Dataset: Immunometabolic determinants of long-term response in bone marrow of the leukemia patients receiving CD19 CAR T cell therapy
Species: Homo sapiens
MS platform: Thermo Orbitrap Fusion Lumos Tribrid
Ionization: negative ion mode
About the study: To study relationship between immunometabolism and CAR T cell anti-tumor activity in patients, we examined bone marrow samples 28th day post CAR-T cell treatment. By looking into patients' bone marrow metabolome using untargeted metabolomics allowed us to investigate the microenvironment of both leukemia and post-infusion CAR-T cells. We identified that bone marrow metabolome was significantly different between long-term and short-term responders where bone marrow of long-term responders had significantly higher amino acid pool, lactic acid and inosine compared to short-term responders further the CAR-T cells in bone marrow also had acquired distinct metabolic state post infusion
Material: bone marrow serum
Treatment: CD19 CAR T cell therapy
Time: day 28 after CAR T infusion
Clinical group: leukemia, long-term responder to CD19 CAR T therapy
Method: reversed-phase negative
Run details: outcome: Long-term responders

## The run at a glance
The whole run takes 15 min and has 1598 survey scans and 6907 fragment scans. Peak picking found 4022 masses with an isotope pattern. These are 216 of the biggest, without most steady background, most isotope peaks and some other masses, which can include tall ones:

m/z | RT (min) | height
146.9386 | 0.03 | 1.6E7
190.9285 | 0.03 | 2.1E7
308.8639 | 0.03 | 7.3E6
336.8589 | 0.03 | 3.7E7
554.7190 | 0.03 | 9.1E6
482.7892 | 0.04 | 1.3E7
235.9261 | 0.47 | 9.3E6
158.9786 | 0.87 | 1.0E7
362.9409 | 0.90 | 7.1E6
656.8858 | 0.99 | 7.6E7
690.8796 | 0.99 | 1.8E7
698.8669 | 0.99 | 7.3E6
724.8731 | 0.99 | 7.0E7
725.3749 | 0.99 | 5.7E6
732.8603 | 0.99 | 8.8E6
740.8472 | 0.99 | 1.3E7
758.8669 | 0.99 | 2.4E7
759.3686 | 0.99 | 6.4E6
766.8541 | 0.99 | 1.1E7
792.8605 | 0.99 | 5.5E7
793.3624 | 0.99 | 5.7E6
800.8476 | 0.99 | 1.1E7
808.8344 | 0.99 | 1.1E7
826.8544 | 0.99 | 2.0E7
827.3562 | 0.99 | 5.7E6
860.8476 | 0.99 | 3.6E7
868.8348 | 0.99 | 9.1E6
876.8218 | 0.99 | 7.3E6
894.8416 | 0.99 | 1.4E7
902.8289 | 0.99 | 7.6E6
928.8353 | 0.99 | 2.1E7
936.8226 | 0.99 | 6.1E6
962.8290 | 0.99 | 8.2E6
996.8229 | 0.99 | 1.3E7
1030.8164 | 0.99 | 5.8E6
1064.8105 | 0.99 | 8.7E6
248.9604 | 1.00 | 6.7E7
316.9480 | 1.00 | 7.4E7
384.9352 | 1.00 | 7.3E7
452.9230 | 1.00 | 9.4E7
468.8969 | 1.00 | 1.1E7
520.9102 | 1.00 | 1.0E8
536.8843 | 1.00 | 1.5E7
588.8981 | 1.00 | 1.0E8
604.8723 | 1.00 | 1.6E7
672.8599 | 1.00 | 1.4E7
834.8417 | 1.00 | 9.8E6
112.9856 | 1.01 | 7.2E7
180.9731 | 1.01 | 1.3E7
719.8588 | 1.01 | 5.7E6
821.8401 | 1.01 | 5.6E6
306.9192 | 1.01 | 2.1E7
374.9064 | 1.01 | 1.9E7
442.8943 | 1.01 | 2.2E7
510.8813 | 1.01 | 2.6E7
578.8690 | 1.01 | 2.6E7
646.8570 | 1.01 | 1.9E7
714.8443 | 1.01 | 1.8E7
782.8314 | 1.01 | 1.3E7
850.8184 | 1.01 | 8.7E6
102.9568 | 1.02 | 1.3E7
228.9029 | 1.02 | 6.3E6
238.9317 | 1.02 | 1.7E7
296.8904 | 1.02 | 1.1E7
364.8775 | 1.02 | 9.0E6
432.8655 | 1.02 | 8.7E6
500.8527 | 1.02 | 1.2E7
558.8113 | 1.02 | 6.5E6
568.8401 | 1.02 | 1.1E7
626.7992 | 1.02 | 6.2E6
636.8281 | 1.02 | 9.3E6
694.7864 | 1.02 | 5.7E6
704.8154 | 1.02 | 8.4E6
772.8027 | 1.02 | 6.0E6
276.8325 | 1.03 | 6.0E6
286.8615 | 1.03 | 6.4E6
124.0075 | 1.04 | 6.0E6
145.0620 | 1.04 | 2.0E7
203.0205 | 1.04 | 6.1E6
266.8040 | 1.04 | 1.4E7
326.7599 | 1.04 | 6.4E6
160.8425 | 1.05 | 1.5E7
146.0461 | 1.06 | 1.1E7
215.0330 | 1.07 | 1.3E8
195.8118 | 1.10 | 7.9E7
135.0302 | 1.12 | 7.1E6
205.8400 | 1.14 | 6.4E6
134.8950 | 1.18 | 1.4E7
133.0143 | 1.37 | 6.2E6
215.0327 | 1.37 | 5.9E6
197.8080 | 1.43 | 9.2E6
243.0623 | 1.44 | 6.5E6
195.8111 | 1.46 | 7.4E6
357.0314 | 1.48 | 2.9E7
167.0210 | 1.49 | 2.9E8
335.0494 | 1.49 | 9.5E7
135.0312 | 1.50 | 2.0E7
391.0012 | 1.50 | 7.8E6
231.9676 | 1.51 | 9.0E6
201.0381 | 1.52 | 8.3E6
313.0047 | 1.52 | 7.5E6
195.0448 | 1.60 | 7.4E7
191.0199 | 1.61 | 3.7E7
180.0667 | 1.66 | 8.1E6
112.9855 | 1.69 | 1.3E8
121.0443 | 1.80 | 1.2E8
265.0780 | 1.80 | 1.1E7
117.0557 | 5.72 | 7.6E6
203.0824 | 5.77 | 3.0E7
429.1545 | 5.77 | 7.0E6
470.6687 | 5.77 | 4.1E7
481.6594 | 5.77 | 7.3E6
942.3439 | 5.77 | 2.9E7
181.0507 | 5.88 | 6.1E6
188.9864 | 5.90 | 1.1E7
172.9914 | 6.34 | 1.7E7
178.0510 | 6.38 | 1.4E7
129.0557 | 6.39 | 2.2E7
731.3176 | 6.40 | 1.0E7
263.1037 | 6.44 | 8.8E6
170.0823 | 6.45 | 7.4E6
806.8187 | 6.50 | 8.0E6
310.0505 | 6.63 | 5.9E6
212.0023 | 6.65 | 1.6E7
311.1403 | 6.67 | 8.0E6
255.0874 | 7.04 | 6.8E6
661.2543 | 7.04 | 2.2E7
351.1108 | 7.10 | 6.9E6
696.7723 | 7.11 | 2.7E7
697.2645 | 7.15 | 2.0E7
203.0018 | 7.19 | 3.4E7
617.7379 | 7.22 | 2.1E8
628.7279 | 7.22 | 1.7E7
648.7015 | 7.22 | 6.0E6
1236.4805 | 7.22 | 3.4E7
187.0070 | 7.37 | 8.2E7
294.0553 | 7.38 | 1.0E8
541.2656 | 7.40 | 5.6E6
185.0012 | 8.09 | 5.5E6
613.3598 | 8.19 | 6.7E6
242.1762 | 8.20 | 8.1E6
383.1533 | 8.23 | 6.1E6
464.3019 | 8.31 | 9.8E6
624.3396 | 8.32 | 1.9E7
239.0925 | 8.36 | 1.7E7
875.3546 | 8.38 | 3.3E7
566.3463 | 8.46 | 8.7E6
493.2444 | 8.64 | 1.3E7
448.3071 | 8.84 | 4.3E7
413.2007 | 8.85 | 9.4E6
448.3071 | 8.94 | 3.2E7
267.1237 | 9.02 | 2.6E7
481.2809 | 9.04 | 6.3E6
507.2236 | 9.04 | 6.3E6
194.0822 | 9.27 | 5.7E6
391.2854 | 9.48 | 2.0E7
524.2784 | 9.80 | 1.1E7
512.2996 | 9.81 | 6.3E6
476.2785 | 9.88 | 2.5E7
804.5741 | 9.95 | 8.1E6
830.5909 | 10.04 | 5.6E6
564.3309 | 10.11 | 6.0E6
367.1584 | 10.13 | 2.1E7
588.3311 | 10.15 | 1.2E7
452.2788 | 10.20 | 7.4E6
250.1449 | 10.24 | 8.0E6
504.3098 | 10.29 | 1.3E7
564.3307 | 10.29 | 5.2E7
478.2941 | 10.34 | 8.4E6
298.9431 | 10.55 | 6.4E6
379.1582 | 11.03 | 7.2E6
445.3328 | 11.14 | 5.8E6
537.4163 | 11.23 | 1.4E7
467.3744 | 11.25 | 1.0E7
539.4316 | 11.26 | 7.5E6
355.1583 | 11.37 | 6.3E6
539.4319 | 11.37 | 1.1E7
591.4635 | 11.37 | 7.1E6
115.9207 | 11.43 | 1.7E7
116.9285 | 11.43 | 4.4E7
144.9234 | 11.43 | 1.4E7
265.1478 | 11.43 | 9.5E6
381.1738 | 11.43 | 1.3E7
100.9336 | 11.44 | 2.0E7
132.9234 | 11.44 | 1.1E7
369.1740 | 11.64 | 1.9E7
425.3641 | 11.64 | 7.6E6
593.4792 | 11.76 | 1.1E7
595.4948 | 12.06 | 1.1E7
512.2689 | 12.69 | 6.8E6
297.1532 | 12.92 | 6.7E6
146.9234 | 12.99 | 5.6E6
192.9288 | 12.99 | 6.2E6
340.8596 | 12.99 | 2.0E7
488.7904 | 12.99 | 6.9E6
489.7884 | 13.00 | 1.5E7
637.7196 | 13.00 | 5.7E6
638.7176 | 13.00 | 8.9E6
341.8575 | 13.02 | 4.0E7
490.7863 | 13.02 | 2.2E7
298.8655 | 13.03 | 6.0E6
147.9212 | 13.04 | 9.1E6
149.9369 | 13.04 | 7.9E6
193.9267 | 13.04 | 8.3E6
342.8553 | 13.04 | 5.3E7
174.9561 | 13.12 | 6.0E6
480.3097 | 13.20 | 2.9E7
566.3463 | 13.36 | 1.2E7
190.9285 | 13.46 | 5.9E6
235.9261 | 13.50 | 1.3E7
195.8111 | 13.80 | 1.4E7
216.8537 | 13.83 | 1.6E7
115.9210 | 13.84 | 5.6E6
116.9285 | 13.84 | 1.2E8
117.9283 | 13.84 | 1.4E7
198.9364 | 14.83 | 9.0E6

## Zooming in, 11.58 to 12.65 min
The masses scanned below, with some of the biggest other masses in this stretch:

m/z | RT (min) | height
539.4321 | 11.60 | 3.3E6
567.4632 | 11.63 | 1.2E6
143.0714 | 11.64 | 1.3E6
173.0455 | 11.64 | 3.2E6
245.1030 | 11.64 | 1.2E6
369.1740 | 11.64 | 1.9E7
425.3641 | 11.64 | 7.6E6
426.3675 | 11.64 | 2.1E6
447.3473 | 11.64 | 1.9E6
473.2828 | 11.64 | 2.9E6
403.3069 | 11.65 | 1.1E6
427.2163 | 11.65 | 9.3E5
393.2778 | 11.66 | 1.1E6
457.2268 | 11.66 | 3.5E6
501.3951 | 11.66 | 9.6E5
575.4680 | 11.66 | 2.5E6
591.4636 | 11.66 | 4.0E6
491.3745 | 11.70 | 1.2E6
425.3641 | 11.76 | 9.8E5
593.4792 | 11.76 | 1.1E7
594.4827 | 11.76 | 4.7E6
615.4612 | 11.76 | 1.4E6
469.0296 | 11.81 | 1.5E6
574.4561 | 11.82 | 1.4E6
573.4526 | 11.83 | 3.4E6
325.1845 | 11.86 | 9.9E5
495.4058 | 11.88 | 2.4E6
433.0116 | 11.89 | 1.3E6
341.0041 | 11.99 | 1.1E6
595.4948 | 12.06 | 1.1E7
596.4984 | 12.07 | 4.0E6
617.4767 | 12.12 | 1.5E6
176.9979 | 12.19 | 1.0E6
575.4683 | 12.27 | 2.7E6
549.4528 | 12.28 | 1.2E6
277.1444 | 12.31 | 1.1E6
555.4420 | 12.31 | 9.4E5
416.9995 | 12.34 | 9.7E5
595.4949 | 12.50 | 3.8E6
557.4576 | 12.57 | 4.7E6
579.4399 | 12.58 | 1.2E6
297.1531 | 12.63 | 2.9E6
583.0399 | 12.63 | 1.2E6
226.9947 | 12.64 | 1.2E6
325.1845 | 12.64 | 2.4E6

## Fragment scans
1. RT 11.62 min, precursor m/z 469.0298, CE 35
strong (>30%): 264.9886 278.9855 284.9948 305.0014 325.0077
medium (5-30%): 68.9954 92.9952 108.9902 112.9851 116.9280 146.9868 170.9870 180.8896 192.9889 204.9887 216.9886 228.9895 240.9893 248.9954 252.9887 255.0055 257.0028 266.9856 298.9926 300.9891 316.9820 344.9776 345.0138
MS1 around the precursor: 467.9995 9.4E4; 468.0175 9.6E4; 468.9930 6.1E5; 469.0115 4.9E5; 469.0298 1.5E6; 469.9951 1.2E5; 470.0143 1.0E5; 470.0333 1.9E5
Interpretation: Likely metal adduct ion.

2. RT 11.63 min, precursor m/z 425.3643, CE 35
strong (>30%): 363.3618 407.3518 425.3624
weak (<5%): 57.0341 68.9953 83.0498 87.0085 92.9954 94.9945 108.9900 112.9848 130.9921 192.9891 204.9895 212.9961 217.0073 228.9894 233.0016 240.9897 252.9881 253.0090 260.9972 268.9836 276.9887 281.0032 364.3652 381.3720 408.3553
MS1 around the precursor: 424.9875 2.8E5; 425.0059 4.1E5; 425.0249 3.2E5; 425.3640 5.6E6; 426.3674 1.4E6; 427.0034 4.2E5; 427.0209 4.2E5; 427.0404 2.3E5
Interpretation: Precursor loses H2O to 407.3518. C26H49O4-; most likely C26H50O4 as [M-H]-. No structure assigned. Class: Fatty Acyls.
Ranked candidates for C26H50O4 [M-H]-:
Hexacosanedioate, O=C(O)CCCCCCCCCCCCCCCCCCCCCCCCC(=O)O, p=0.16
none of these, p=0.84

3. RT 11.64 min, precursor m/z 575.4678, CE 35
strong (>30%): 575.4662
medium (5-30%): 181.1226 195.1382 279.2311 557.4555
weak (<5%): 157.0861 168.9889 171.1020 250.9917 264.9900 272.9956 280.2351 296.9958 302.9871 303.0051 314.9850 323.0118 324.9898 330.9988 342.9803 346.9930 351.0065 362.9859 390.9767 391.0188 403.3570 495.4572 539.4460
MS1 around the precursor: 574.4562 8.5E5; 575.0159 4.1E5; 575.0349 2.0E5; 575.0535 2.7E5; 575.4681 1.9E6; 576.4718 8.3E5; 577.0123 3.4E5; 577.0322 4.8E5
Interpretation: Assigned ions: 557.4555 C36H61O4-, 181.1226 C11H17O2-. Best ion formula, uncertain: C36H63O5-.

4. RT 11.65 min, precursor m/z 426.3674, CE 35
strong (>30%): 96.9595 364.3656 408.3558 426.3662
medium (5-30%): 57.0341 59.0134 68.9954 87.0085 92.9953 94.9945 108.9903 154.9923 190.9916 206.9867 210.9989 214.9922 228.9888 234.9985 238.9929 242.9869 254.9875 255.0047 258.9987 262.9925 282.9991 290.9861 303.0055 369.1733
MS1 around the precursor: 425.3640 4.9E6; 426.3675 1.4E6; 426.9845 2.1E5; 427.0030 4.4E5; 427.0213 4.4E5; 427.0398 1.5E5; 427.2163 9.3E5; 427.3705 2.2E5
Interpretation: Ion formula C26H49O4-; adduct and structure open. What was isolated is the M+1 isotope of that ion.

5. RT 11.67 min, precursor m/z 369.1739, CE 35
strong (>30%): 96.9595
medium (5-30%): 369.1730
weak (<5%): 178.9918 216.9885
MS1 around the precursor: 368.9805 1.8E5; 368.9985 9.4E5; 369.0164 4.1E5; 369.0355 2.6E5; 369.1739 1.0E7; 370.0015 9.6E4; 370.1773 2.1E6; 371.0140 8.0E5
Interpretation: Likely epiandrosterone sulfate, CC12CCC3C(CCC4CC(OS(=O)(=O)O)CCC43C)C1CCC2=O (C19H30O5S, [M-H]-). Class: Steroids and steroid derivatives.
Ranked candidates for C19H30O5S [M-H]-:
epiandrosterone sulfate, CC12CCC3C(CCC4CC(OS(=O)(=O)O)CCC43C)C1CCC2=O, p=0.78
4-androsten-3beta,17beta-diol 17-sulfate, CC12CCC(O)C=C1CCC1C2CCC2(C)C(OS(=O)(=O)O)CCC12, p=0.05
none of these, p=0.17

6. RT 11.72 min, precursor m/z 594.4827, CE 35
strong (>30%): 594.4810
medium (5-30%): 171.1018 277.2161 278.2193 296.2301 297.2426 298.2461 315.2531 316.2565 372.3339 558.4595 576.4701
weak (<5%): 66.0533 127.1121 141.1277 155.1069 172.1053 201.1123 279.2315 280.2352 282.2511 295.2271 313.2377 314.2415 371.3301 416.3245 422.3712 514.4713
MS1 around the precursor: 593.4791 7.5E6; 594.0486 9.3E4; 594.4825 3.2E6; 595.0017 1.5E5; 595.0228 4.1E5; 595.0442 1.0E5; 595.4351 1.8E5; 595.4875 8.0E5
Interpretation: Precursor loses 2 H2O to 558.4595. Ion formula C36H65O6-; adduct and structure open. What was isolated is the M+1 isotope of that ion.

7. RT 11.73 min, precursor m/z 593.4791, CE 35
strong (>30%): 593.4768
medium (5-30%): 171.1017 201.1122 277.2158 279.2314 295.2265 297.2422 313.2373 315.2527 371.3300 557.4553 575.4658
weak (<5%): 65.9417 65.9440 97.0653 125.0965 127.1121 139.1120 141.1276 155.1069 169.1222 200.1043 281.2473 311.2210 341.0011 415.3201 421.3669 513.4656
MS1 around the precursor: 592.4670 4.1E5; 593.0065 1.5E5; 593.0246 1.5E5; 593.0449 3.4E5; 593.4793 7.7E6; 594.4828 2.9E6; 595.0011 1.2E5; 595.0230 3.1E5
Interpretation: C36H65O6-; most likely C36H66O6 as [M-H]-. No structure assigned.

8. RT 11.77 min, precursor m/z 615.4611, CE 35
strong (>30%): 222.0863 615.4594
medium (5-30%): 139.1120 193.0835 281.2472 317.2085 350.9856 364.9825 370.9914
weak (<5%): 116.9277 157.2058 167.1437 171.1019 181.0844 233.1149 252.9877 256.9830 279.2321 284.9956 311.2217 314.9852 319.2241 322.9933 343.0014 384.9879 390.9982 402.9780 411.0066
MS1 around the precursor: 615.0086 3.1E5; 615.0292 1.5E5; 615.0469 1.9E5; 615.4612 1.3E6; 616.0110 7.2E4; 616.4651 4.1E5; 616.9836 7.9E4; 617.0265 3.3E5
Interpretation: Comes out with scan 7, and together they fit one molecule, C36H66O6, as [M-H]- there and [M+Na-2H]- here. So this ion is probably C36H64NaO6-.

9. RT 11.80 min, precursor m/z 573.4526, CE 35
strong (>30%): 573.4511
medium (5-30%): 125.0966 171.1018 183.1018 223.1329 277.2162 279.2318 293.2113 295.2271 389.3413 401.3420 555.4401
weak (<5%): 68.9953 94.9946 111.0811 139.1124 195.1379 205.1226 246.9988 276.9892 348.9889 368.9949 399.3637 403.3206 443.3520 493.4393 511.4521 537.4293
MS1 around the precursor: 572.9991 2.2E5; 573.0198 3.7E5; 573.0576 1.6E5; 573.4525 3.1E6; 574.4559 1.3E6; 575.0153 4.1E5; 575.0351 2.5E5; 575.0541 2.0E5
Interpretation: Fragment formulas: 555.4401 C36H59O4-, 279.2318 C18H31O2-, 223.1329 C13H19O3-, 183.1018 C10H15O3-. Best ion formula, uncertain: C36H61O5-.

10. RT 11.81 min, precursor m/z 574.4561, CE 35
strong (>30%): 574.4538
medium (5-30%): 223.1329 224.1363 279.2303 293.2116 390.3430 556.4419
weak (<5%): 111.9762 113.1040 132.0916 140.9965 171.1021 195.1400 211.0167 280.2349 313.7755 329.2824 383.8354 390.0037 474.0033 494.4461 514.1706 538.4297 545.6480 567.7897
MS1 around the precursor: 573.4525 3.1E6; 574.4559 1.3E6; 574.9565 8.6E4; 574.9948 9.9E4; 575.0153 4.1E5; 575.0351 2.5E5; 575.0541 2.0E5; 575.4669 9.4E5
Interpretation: Precursor loses H2O to 556.4419. Best ion formula, uncertain: C36H61O5-. What was isolated is the M+1 isotope of that ion.

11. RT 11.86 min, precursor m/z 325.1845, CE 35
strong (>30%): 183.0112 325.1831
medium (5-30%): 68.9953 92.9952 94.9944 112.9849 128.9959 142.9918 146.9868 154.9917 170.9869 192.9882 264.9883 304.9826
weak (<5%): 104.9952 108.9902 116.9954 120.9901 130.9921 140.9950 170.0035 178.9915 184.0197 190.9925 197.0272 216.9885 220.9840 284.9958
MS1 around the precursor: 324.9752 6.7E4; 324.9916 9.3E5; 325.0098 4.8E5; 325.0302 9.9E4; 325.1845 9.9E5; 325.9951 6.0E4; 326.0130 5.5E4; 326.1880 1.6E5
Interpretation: C18H29O3S-; most likely C18H30O3S as [M-H]-. No structure assigned. Class: Benzene and substituted derivatives.
Ranked candidates for C18H30O3S [M-H]-:
Dodecylbenzenesulfonic acid, CCCCCCCCCCCCc1ccc(S(=O)(=O)O)cc1, p=0.26
4-dodecan-3-ylbenzenesulfonic acid, CCCCCCCCCC(CC)c1ccc(S(=O)(=O)O)cc1, p=0.14
2-dodecylbenzenesulfonic acid, CCCCCCCCCCCCc1ccccc1S(=O)(=O)O, p=0.07
none of these, p=0.53

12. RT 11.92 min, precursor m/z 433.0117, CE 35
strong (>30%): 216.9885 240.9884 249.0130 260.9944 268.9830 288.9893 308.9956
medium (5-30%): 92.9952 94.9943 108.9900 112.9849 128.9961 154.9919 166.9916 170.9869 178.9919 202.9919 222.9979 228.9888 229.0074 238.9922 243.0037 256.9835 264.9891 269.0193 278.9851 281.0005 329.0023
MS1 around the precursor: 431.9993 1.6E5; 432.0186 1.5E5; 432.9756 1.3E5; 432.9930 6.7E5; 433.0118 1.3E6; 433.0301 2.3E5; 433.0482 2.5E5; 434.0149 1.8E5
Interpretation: Likely metal adduct ion. The spectrum may be mixed.

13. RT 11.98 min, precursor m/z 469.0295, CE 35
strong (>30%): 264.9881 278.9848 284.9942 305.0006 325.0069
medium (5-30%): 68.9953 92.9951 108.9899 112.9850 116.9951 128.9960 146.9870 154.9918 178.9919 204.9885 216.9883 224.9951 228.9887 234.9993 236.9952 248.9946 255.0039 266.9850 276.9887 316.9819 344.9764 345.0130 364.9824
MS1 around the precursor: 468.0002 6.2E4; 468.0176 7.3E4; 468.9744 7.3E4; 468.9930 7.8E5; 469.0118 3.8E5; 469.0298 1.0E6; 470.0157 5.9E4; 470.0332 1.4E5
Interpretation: Likely metal adduct ion. The spectrum may be mixed.

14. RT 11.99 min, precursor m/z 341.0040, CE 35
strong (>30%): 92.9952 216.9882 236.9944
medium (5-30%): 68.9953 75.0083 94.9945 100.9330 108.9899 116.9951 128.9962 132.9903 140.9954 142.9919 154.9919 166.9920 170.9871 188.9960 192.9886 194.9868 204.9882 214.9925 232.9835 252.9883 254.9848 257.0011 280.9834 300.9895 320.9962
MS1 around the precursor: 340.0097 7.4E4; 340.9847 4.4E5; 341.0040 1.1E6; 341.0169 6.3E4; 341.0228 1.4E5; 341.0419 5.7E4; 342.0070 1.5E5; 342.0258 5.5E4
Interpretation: No confident formula. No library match.

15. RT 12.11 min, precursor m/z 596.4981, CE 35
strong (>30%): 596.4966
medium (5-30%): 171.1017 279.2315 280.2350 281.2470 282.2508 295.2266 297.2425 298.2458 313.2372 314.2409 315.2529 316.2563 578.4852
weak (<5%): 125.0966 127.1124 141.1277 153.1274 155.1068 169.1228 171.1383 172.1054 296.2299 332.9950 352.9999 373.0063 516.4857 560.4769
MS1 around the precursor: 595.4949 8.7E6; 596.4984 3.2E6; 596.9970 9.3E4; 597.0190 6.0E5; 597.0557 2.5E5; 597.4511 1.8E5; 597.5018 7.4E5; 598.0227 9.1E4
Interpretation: Precursor loses H2O to 578.4852. Ion formula C36H67O6-; adduct and structure open. What was isolated is the M+1 isotope of that ion.

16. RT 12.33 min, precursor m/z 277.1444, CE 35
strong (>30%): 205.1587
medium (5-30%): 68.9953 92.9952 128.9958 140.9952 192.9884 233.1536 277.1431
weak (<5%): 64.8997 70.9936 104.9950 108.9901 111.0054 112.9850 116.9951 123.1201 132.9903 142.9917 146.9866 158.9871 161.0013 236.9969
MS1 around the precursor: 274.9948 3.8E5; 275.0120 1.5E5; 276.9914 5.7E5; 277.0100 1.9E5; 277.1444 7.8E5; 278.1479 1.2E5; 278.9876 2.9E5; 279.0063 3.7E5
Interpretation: Precursor loses CO2 to 233.1536. Ranked ion formulas (unconfirmed): C16H21O4- 0.48. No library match.

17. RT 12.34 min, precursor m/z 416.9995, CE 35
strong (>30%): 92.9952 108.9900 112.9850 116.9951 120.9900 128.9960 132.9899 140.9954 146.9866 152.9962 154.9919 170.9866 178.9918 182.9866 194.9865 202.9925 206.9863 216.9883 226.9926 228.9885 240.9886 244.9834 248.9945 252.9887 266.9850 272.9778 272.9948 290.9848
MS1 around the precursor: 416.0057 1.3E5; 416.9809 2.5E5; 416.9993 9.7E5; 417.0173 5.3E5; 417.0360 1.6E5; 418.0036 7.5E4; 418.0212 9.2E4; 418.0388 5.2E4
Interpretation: Likely metal adduct ion. The spectrum may be mixed.

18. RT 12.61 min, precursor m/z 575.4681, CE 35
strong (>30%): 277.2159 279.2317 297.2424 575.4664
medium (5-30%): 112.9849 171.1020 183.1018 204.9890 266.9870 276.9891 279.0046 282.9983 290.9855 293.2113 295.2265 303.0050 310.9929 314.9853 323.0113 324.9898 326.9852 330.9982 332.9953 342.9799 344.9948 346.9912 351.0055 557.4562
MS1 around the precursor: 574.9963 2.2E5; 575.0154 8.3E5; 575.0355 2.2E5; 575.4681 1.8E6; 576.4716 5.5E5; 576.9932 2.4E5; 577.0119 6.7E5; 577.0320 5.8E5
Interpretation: Ion formula C36H63O5-; adduct and structure open.

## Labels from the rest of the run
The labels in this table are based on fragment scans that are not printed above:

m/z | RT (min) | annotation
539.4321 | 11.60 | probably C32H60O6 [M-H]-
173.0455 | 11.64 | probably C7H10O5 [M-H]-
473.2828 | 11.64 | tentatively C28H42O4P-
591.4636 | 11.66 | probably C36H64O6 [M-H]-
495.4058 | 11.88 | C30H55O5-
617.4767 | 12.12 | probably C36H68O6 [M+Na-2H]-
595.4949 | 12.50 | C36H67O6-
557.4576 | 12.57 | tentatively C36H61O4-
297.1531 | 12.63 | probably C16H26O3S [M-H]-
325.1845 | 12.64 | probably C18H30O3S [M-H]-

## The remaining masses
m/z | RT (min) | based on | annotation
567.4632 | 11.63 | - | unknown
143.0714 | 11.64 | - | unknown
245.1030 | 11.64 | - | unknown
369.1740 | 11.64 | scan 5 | likely epiandrosterone sulfate, C19H30O5S [M-H]-
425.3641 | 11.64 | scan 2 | probably C26H50O4 [M-H]-
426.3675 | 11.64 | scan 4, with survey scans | probably an isotope peak of 425.3641
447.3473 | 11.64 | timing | probably [M+Na-2H]- of the molecule that gives 425.3641 (C26H50O4)
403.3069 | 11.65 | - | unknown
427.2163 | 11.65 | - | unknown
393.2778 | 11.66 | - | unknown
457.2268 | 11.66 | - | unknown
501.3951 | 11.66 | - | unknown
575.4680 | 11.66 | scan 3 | tentatively C36H63O5-
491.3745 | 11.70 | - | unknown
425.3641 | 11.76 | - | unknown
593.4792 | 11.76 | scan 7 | probably C36H66O6 [M-H]-
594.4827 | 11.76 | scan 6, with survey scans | probably an isotope peak of 593.4792
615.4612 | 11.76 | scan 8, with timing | probably [M+Na-2H]- of the molecule that gives 593.4792 (C36H66O6)
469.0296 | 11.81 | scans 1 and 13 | probably a metal adduct ion
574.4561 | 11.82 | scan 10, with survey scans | probably an isotope peak of 573.4526
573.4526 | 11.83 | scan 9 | tentatively C36H61O5-
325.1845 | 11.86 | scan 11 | probably C18H30O3S [M-H]-
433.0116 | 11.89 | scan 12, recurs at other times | probably a metal adduct ion (perhaps background, or a peak's tail)
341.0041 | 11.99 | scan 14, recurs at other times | unknown (perhaps background, or a peak's tail)
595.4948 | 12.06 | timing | probably [M-H]- of the molecule that gives 617.4767 (C36H68O6)
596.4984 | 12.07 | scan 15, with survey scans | probably an isotope peak of 595.4948
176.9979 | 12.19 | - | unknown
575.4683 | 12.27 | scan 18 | C36H63O5-
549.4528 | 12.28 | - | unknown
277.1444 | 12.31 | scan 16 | unknown
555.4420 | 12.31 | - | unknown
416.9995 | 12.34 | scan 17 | probably a metal adduct ion
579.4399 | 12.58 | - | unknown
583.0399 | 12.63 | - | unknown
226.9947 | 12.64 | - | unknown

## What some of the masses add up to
- At 11.64 min, 2 masses probably come from one molecule, C26H50O4: 425.3641 [M-H]- and 447.3473 [M+Na-2H]-.
- At 11.76 min, 2 masses probably come from one molecule, C36H66O6: 593.4792 [M-H]- and 615.4612 [M+Na-2H]-.
- At 12.12 min, 2 masses probably come from one molecule, C36H68O6: 617.4767 [M+Na-2H]- and 595.4948 [M-H]-.